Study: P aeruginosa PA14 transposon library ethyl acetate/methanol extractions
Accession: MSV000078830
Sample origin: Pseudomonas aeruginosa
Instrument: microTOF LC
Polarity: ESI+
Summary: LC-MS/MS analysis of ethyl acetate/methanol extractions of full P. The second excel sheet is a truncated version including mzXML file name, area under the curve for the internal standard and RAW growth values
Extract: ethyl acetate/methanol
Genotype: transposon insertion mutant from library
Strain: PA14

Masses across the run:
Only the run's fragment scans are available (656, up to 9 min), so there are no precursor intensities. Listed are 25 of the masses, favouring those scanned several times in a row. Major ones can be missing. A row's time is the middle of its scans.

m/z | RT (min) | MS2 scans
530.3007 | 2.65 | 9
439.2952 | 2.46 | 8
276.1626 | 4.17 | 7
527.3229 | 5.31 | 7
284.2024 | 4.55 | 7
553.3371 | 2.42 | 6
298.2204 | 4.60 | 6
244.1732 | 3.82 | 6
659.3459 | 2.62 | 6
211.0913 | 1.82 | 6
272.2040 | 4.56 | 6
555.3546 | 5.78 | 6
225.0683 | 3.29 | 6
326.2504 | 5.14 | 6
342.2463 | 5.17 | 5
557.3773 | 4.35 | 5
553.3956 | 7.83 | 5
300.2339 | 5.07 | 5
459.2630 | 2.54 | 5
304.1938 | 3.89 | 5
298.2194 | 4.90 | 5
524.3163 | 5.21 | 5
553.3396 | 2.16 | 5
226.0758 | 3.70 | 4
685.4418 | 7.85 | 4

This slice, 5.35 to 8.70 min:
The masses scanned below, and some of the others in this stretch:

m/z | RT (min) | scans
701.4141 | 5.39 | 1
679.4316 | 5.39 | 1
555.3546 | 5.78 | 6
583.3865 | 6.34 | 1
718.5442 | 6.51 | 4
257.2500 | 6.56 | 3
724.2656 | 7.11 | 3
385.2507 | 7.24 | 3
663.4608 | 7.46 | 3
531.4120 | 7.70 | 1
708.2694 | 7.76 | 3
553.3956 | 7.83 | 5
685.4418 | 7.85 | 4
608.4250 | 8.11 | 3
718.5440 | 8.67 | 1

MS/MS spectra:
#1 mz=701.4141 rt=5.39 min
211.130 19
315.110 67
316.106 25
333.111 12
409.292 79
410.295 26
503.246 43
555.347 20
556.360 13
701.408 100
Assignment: Likely formula C34H62O13 ([M+Na]+, ion C34H62NaO13+). Class: Fatty Acyls.
Assigned peaks:
- 701.408 = C34H62NaO13+ (precursor)
- 555.347 = C28H52NaO9+ (C6H10O4 lost)
- 315.110 = C14H19O8+
- 211.130 = C10H20NaO3+

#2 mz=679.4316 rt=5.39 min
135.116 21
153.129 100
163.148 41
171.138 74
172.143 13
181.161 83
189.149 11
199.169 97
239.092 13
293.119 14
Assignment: Appears at about the same time as scan 1, and the two masses fit one molecule, C34H62O13, as [M+Na]+ there and [M+H]+ here. Tentatively CCCCCCCCCC(CC(=O)OC(CCCCCCC)CC(=O)O)OC1OC(C)C(O)C(O)C1OC1OC(C)C(O)C(O)C1O or a related isomer (C34H62O13, [M+H]+). Class: Fatty Acyls.
Assigned peaks:
- 293.119 = C19H17O3+
- 239.092 = C12H15O5+
- 199.169 = C12H23O2+
- 189.149 = C10H21O3+
- 181.161 = C12H21O+
- 171.138 = C10H19O2+
- 163.148 = C12H19+
- 153.129 = C10H17O+
- 135.116 = C10H15+
Chance of each structure for C34H62O13 [M+H]+:
- CCCCCCCCCC(CC(=O)OC(CCCCCCC)CC(=O)O)OC1OC(C)C(O)C(O)C1OC1OC(C)C(O)C(O)C1O 17%
- CCCCCCCCCC(CC(=O)O)OC(=O)CC(CCCCCCC)OC1OC(C)C(O)C(O)C1OC1OC(C)C(O)C(O)C1O 14%
- not listed 69%

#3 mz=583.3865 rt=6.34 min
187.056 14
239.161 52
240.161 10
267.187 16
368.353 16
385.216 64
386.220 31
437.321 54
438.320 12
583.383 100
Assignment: Likely formula C30H56O9 ([M+Na]+, ion C30H56NaO9+). Class: Fatty Acyls.
Assigned peaks:
- 583.383 = C30H56NaO9+ (precursor)
- 437.321 = C24H46NaO5+ (C6H10O4 lost)
- 385.216 = C18H34NaO7+ (C12H22O2 lost)
- 239.161 = C12H24NaO3+
Chance of each structure for C30H56O9 [M+Na]+:
- CCCCCCCCCC(CC(=O)O)OC(=O)CC(CCCCCCCCC)OC1OC(C)C(O)C(O)C1O 50%
- not listed 50%

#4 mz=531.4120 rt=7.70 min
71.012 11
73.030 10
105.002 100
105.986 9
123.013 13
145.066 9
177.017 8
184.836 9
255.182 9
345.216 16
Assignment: Likely formula C30H58O5S ([M+H]+, ion C30H59O5S+). Class: Carboxylic acids and derivatives.
Assigned peaks:
- 145.066 = C10H9O+
- 123.013 = C3H7O3S+
- 105.002 = C3H5O2S+
- 73.030 = C3H5O2+
- 71.012 = C3H3O2+

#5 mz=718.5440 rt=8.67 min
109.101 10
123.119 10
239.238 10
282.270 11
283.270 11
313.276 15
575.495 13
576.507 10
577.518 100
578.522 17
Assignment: Ion formula C39H77NO8P+; adduct and structure open. Class: Glycerophospholipids.
Assigned peaks:
- 577.518 = C37H69O4+ (C2H8NO4P lost)
- 576.507 = C33H71NO4P+ (C6H6O4 lost)
- 313.276 = C19H37O3+
- 239.238 = C16H31O+
- 109.101 = C8H13+

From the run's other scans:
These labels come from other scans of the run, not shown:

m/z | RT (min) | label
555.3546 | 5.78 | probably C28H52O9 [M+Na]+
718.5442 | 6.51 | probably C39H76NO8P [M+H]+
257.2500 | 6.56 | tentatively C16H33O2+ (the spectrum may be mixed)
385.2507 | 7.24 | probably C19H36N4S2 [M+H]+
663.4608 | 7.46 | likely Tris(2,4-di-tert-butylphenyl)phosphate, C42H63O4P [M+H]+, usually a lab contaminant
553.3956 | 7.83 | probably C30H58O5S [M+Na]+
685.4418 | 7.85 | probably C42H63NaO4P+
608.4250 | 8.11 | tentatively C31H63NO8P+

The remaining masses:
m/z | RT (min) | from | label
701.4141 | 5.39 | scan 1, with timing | probably [M+Na]+ of the molecule that gives 679.4316 (C34H62O13)
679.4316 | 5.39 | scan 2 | tentatively CCCCCCCCCC(CC(=O)OC(CCCCCCC)CC(=O)O)OC1OC(C)C(O)C(O)C1OC1OC(C)C(O)C(O)C1O or an isomer, C34H62O13 [M+H]+
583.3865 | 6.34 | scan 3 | probably C30H56O9 [M+Na]+
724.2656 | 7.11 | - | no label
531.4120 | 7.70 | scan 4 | probably C30H58O5S [M+H]+
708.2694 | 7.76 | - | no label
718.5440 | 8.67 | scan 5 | C39H77NO8P+

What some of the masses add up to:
- At 5.39 min, 2 masses probably come from one molecule, tentatively CCCCCCCCCC(CC(=O)OC(CCCCCCC)CC(=O)O)OC1OC(C)C(O)C(O)C1OC1OC(C)C(O)C(O)C1O or an isomer (C34H62O13): 679.4316 [M+H]+ and 701.4141 [M+Na]+.